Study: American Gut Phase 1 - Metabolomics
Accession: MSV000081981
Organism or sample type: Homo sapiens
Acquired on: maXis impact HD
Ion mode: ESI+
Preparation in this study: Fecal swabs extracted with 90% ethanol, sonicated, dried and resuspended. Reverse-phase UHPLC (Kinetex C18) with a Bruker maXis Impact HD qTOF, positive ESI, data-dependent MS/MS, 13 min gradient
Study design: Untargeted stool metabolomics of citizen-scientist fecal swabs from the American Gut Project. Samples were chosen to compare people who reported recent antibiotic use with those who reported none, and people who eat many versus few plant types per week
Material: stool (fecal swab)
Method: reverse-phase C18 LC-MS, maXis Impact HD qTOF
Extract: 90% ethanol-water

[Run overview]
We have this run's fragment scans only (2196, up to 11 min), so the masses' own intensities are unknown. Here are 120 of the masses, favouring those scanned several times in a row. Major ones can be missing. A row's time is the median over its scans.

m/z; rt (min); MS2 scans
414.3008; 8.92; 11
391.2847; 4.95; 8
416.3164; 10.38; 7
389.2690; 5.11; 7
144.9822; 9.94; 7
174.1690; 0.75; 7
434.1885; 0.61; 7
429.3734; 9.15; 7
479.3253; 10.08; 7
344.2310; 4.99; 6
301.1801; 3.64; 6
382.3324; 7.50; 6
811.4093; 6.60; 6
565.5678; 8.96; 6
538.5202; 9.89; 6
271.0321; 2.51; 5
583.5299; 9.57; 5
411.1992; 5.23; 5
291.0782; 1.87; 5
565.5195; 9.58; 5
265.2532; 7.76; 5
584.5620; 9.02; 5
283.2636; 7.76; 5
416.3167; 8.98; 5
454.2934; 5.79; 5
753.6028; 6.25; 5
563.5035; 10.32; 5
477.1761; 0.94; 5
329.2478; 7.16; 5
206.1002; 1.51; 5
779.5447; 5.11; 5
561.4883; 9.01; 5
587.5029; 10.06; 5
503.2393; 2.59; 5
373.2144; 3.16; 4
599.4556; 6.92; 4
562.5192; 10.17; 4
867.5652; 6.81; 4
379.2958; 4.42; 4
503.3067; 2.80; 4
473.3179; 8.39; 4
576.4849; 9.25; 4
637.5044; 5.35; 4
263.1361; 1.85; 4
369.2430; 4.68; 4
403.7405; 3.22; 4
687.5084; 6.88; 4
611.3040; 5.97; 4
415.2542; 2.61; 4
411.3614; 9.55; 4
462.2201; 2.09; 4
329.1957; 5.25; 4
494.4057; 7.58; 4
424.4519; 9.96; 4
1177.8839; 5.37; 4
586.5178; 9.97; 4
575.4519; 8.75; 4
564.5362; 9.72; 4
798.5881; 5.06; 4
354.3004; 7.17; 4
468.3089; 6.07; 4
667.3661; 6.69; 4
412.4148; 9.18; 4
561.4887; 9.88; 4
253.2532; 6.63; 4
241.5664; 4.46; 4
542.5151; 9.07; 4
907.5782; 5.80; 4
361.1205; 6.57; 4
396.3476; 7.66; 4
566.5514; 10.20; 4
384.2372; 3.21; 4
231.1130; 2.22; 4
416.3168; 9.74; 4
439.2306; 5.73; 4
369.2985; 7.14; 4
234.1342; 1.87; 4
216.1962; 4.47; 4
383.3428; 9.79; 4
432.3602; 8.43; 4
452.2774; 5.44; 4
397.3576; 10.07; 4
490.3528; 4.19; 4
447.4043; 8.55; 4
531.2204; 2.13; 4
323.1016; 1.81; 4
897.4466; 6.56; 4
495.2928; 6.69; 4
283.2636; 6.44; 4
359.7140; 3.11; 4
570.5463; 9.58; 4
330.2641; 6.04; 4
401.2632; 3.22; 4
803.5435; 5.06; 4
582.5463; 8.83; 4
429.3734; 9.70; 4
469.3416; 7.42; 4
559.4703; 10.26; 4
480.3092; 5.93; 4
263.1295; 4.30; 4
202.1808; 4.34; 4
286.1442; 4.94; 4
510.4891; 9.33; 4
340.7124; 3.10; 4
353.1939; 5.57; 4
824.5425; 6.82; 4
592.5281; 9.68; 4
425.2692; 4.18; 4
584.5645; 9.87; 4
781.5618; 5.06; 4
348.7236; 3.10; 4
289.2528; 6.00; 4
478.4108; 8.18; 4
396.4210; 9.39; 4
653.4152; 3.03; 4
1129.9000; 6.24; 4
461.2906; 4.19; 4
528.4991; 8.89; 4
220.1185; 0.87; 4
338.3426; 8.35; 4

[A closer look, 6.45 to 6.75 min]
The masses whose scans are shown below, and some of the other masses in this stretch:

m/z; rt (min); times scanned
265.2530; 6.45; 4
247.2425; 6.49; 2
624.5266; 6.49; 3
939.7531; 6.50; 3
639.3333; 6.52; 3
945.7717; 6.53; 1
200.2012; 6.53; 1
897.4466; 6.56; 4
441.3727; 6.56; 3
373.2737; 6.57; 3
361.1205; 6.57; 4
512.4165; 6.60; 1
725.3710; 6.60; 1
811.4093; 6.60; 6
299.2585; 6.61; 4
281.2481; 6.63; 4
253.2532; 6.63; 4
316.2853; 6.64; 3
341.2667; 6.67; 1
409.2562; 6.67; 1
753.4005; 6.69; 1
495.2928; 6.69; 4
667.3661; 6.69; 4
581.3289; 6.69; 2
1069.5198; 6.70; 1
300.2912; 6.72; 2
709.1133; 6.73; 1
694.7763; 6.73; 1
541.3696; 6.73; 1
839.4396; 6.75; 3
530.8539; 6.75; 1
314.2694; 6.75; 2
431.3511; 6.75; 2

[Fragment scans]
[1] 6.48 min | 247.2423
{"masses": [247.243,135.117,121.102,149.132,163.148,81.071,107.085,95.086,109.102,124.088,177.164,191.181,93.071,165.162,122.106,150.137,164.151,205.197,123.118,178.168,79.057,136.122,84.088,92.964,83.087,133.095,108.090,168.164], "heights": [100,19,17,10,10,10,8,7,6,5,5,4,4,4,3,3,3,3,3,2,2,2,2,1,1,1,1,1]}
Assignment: Ion formula C18H31+; adduct and structure open. (p = 1.00).
Annotated peaks: 81.071 = C6H9+; 93.071 = C7H9+; 95.086 = C7H11+; 107.085 = C8H11+; 109.102 = C8H13+; 121.102 = C9H13+; 123.118 = C9H15+; 135.117 = C10H15+; 149.132 = C11H17+ (C7H14 lost); 163.148 = C12H19+ (C6H12 lost); 177.164 = C13H21+ (C5H10 lost); 191.181 = C14H23+ (C4H8 lost); 247.243 = C18H31+ precursor

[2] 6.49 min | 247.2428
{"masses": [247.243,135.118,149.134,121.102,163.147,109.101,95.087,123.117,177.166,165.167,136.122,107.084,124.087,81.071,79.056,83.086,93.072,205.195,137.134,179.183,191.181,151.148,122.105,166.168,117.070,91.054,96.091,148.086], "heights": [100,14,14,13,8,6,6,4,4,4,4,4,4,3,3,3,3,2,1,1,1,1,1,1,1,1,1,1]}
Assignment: Ion formula C18H31+; adduct and structure open. A better scan would help confirm this. (p = 0.97).
Annotated peaks: 81.071 = C6H9+; 83.086 = C6H11+; 91.054 = C7H7+; 109.101 = C8H13+; 121.102 = C9H13+; 123.117 = C9H15+; 135.118 = C10H15+; 149.134 = C11H17+ (C7H14 lost); 151.148 = C11H19+ (C7H12 lost); 191.181 = C14H23+ (C4H8 lost); 205.195 = C15H25+ (C3H6 lost); 247.243 = C18H31+ precursor

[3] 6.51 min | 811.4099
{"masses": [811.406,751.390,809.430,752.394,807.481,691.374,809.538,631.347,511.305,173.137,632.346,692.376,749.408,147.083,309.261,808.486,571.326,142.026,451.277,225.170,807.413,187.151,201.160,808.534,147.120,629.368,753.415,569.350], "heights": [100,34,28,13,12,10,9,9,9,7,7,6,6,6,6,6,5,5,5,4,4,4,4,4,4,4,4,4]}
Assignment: Losses from the precursor: C2H4O2 to 751.390, C6H12O6 to 631.347.

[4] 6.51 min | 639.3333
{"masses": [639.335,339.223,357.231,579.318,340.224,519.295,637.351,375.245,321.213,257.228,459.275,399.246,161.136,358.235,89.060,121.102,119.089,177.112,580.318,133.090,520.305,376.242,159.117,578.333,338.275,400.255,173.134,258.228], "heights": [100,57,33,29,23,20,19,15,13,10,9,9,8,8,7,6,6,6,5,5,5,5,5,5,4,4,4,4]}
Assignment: Best ion formula, uncertain: C31H52NaO12+. A better scan would help confirm this.

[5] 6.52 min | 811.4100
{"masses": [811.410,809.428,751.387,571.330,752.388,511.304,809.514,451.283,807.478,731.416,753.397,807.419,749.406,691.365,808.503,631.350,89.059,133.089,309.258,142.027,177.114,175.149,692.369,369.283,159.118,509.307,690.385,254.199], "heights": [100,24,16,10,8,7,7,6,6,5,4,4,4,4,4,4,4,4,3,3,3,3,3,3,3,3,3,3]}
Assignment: Best ion formula, uncertain: C41H63O16+. A better scan would help confirm this.

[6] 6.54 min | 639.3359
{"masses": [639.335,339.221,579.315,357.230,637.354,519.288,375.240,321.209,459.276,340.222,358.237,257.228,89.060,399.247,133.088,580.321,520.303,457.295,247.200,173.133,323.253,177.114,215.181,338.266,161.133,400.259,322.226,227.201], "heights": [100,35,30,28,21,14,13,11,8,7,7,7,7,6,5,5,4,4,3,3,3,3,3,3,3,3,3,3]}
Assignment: Best ion formula, uncertain: C31H52NaO12+. A better scan would help confirm this.

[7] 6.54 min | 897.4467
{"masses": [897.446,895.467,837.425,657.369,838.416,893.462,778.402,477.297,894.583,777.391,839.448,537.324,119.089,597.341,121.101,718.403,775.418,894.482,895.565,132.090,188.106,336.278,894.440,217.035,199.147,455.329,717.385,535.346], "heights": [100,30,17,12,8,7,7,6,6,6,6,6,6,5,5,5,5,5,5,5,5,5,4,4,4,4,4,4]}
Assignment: Best ion formula, uncertain: C43H70NaO18+. A better scan would help confirm this. (p = 0.79).
Annotated peaks: 121.101 = C9H13+; 217.035 = C8H9O7+; 455.329 = C31H44NaO+; 477.297 = C29H42NaO4+; 535.346 = C25H52NaO10+; 537.324 = C24H50NaO11+; 597.341 = C33H50NaO8+; 717.385 = C37H58NaO12+; 778.402 = C37H62O17+•; 837.425 = C41H66NaO16+ (C2H4O2 lost); 839.448 = C43H67O16+; 897.446 = C43H70NaO18+ precursor

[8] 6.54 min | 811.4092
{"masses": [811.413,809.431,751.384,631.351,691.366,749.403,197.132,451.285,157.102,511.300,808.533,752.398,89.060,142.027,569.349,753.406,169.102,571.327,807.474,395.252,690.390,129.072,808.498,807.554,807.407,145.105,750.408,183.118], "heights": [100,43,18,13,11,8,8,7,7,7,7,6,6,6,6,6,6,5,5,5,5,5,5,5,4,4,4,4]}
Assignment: Best ion formula, uncertain: C39H64NaO16+. A better scan would help confirm this.

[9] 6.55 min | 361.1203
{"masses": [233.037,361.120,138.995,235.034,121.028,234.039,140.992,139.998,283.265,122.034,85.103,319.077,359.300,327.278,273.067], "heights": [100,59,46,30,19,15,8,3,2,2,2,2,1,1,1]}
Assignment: Likely Fenofibrate, CC(C)OC(=O)C(C)(C)Oc1ccc(C(=O)c2ccc(Cl)cc2)cc1 (C20H21ClO4, [M+H]+). (p = 0.86).
Structure candidates for C20H21ClO4 [M+H]+, most likely first: Fenofibrate, CC(C)OC(=O)C(C)(C)Oc1ccc(C(=O)c2ccc(Cl)cc2)cc1: 86%; propyl 2-[4-(4-chlorobenzoyl)phenoxy]-2-methylpropanoate, CCCOC(=O)C(C)(C)Oc1ccc(C(=O)c2ccc(Cl)cc2)cc1: 6%; not listed: 8%
Annotated peaks: 121.028 = C7H5O2+; 138.995 = C7H4ClO+; 233.037 = C13H10ClO2+; 361.120 = C20H22ClO4+ precursor

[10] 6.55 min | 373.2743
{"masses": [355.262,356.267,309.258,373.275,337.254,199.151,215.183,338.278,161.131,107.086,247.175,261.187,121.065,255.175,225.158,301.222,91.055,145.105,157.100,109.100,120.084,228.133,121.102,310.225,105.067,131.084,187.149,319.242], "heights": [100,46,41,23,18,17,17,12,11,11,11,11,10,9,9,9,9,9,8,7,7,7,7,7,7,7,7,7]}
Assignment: Ion formula C24H37O3+; adduct and structure open.

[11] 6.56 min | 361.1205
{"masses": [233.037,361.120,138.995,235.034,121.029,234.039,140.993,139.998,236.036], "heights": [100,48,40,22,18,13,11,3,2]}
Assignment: Likely Fenofibrate, CC(C)OC(=O)C(C)(C)Oc1ccc(C(=O)c2ccc(Cl)cc2)cc1 (C20H21ClO4, [M+H]+). (p = 0.86).
Structure candidates for C20H21ClO4 [M+H]+, most likely first: Fenofibrate, CC(C)OC(=O)C(C)(C)Oc1ccc(C(=O)c2ccc(Cl)cc2)cc1: 86%; propyl 2-[4-(4-chlorobenzoyl)phenoxy]-2-methylpropanoate, CCCOC(=O)C(C)(C)Oc1ccc(C(=O)c2ccc(Cl)cc2)cc1: 6%; not listed: 8%
Annotated peaks: 121.029 = C7H5O2+; 138.995 = C7H4ClO+; 233.037 = C13H10ClO2+; 361.120 = C20H22ClO4+ precursor

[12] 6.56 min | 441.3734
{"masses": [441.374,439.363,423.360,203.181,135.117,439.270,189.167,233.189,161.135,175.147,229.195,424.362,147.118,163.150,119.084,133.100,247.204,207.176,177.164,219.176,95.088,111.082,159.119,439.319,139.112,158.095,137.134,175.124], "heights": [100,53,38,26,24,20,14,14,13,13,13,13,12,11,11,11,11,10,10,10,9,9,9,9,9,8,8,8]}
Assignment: Ion formula C30H49O2+; adduct and structure open. A better scan would help confirm this.

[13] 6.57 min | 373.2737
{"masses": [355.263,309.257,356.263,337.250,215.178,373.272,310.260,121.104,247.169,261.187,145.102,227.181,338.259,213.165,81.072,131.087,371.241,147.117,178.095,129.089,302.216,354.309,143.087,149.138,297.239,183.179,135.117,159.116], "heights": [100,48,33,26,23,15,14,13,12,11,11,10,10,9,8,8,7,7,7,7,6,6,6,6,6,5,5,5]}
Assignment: Ion formula C24H37O3+; adduct and structure open. A better scan would help confirm this. (p = 0.97).
Annotated peaks: 131.087 = C10H11+; 135.117 = C10H15+; 145.102 = C11H13+; 147.117 = C11H15+; 213.165 = C16H21+; 227.181 = C17H23+; 247.169 = C16H23O2+; 261.187 = C17H25O2+; 309.257 = C23H33+ (CH2O2 + H2O lost); 355.263 = C24H35O2+ (H2O lost); 373.272 = C24H37O3+ precursor

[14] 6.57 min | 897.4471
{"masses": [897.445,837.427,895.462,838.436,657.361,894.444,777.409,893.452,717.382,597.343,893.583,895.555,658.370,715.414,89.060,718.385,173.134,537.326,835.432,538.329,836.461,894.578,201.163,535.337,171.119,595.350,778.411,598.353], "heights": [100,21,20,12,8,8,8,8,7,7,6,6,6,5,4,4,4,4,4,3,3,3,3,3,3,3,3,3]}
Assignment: Best ion formula, uncertain: C43H70NaO18+. A better scan would help confirm this. (p = 0.78).
Annotated peaks: 89.060 = C4H9O2+; 173.134 = C13H17+; 538.329 = C31H47NaO6+•; 595.350 = C32H51O10+; 597.343 = C33H50NaO8+; 657.361 = C35H54NaO10+; 658.370 = C35H55NaO10+•; 715.414 = C33H63O16+; 717.382 = C37H58NaO12+; 837.427 = C41H66NaO16+ (C2H4O2 lost); 897.445 = C43H70NaO18+ precursor

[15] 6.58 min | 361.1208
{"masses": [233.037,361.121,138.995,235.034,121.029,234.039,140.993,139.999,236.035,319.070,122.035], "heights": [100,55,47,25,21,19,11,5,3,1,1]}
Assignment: Likely Fenofibrate, CC(C)OC(=O)C(C)(C)Oc1ccc(C(=O)c2ccc(Cl)cc2)cc1 (C20H21ClO4, [M+H]+). (p = 0.86). Likely class: Benzene and substituted derivatives.
Structure candidates for C20H21ClO4 [M+H]+, most likely first: Fenofibrate, CC(C)OC(=O)C(C)(C)Oc1ccc(C(=O)c2ccc(Cl)cc2)cc1: 86%; propyl 2-[4-(4-chlorobenzoyl)phenoxy]-2-methylpropanoate, CCCOC(=O)C(C)(C)Oc1ccc(C(=O)c2ccc(Cl)cc2)cc1: 6%; not listed: 8%
Annotated peaks: 121.029 = C7H5O2+; 138.995 = C7H4ClO+; 233.037 = C13H10ClO2+; 361.121 = C20H22ClO4+ precursor

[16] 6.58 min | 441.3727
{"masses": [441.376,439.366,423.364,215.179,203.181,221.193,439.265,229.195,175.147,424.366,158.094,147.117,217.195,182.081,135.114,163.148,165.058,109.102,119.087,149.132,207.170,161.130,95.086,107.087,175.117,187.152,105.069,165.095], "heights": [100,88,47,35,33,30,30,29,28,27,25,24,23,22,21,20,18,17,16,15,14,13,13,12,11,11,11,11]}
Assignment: Ion formula C30H49O2+; adduct and structure open.

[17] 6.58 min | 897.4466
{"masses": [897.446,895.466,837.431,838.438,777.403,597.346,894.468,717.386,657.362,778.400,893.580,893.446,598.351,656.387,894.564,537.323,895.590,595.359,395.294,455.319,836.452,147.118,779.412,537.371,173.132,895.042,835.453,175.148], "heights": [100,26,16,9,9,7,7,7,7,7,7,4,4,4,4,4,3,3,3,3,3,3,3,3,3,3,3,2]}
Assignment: Best ion formula, uncertain: C43H70NaO18+. A better scan would help confirm this. (p = 0.78).
Annotated peaks: 173.132 = C13H17+; 175.148 = C13H19+; 455.319 = C29H43O4+; 537.323 = C31H46NaO6+; 597.346 = C26H54NaO13+; 598.351 = C33H51NaO8+•; 657.362 = C35H54NaO10+; 717.386 = C37H58NaO12+; 777.403 = C39H62NaO14+; 836.452 = C42H69NaO15+•; 837.431 = C43H65O16+; 897.446 = C43H70NaO18+ precursor

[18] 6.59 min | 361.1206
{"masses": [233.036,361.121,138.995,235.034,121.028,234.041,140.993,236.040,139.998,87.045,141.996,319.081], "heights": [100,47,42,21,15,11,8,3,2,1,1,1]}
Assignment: Likely Fenofibrate, CC(C)OC(=O)C(C)(C)Oc1ccc(C(=O)c2ccc(Cl)cc2)cc1 (C20H21ClO4, [M+H]+). (p = 0.86). Likely class: Benzene and substituted derivatives.
Structure candidates for C20H21ClO4 [M+H]+, most likely first: Fenofibrate, CC(C)OC(=O)C(C)(C)Oc1ccc(C(=O)c2ccc(Cl)cc2)cc1: 86%; propyl 2-[4-(4-chlorobenzoyl)phenoxy]-2-methylpropanoate, CCCOC(=O)C(C)(C)Oc1ccc(C(=O)c2ccc(Cl)cc2)cc1: 6%; not listed: 8%
Annotated peaks: 121.028 = C7H5O2+; 138.995 = C7H4ClO+; 233.036 = C13H10ClO2+; 361.121 = C20H22ClO4+ precursor

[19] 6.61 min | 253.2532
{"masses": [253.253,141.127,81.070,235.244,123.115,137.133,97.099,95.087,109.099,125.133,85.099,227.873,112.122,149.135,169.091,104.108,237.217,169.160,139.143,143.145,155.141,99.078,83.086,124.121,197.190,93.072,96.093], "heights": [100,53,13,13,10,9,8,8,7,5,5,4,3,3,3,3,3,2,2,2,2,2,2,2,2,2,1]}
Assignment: Best ion formula, uncertain: C17H33O+. A better scan would help confirm this. (p = 0.86).
Annotated peaks: 81.070 = C6H9+; 125.133 = C9H17+; 137.133 = C10H17+; 141.127 = C9H17O+; 169.160 = C11H21O+ (C6H12 lost); 253.253 = C17H33O+ precursor

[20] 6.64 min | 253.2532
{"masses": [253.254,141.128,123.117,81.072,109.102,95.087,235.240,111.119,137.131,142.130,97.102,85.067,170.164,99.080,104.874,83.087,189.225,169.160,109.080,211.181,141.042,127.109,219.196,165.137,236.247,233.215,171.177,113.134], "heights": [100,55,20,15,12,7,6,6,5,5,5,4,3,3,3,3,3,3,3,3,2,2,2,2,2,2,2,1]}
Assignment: Ion C17H33O+, likely [M+H]+ of C17H32O; structure open. A better scan would help confirm this. (p = 0.83).
Structure candidates for C17H32O [M+H]+, most likely first: heptadec-16-en-7-one, C=CCCCCCCCCC(=O)CCCCCC: 13%; Siphonarienone, CCCC(C)CC(C)CC(C)C=C(C)C(=O)CC: 11%; heptadec-6-en-2-one, CCCCCCCCCCC=CCCCC(C)=O: 4%; 1,16-Heptadecadien-3-one, C=CCCCCCCCCCCCCC(=O)CC: 4%; not listed: 68%
Annotated peaks: 99.080 = C6H11O+; 109.102 = C8H13+; 123.117 = C9H15+; 141.128 = C9H17O+; 169.160 = C11H21O+ (C6H12 lost); 253.254 = C17H33O+ precursor

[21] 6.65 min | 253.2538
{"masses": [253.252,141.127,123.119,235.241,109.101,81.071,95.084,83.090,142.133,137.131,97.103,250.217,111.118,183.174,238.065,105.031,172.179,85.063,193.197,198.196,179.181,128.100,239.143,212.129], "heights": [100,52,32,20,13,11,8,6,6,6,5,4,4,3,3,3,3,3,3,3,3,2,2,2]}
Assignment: Ion formula C17H33O+; adduct and structure open. A better scan would help confirm this.

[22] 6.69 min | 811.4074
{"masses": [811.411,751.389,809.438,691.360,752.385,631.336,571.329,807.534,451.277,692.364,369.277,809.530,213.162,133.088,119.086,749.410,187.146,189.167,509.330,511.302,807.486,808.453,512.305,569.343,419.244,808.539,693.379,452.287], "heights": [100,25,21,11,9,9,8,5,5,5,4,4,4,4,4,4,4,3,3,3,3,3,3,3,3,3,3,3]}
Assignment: Best ion formula, uncertain: C41H63O16+. A better scan would help confirm this.

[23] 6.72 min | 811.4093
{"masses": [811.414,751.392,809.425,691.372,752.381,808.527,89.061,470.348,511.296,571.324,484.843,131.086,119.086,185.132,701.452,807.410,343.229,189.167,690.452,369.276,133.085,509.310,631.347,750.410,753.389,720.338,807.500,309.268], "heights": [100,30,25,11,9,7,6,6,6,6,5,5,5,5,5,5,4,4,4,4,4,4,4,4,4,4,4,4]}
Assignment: Best ion formula, uncertain: C39H64NaO16+.

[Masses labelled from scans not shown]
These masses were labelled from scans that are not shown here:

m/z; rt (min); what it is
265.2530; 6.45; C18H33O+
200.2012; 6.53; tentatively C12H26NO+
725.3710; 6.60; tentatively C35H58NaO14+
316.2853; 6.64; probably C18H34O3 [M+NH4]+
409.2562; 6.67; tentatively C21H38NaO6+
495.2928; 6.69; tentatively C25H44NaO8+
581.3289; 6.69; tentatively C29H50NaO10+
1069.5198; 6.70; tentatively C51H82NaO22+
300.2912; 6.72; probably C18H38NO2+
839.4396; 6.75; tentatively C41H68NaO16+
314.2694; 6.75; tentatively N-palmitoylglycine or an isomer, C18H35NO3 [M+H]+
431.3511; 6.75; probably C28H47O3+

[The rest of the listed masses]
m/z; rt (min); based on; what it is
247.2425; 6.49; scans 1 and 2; C18H31+
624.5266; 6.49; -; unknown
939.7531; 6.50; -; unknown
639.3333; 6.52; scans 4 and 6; tentatively C31H52NaO12+
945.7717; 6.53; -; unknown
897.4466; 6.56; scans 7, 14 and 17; tentatively C43H70NaO18+
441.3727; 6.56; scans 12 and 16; probably C30H49O2+
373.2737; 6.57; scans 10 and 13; probably C24H37O3+
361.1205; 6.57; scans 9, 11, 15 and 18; likely Fenofibrate, C20H21ClO4 [M+H]+
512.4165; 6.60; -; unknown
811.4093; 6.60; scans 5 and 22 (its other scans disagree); tentatively C41H63O16+
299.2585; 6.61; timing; probably [M+H]+ of the molecule that gives 316.2853 (C18H34O3)
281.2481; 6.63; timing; probably [M+H-H2O]+ of the molecule that gives 316.2853 (C18H34O3)
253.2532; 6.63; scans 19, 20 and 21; probably C17H32O [M+H]+
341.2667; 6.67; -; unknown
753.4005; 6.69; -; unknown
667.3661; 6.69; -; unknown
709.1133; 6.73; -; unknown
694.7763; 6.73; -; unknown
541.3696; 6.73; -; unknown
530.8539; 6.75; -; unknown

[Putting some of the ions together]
- At 6.64 min, 3 masses probably come from one molecule, C18H34O3: 316.2853 [M+NH4]+, 299.2585 [M+H]+ and 281.2481 [M+H-H2O]+.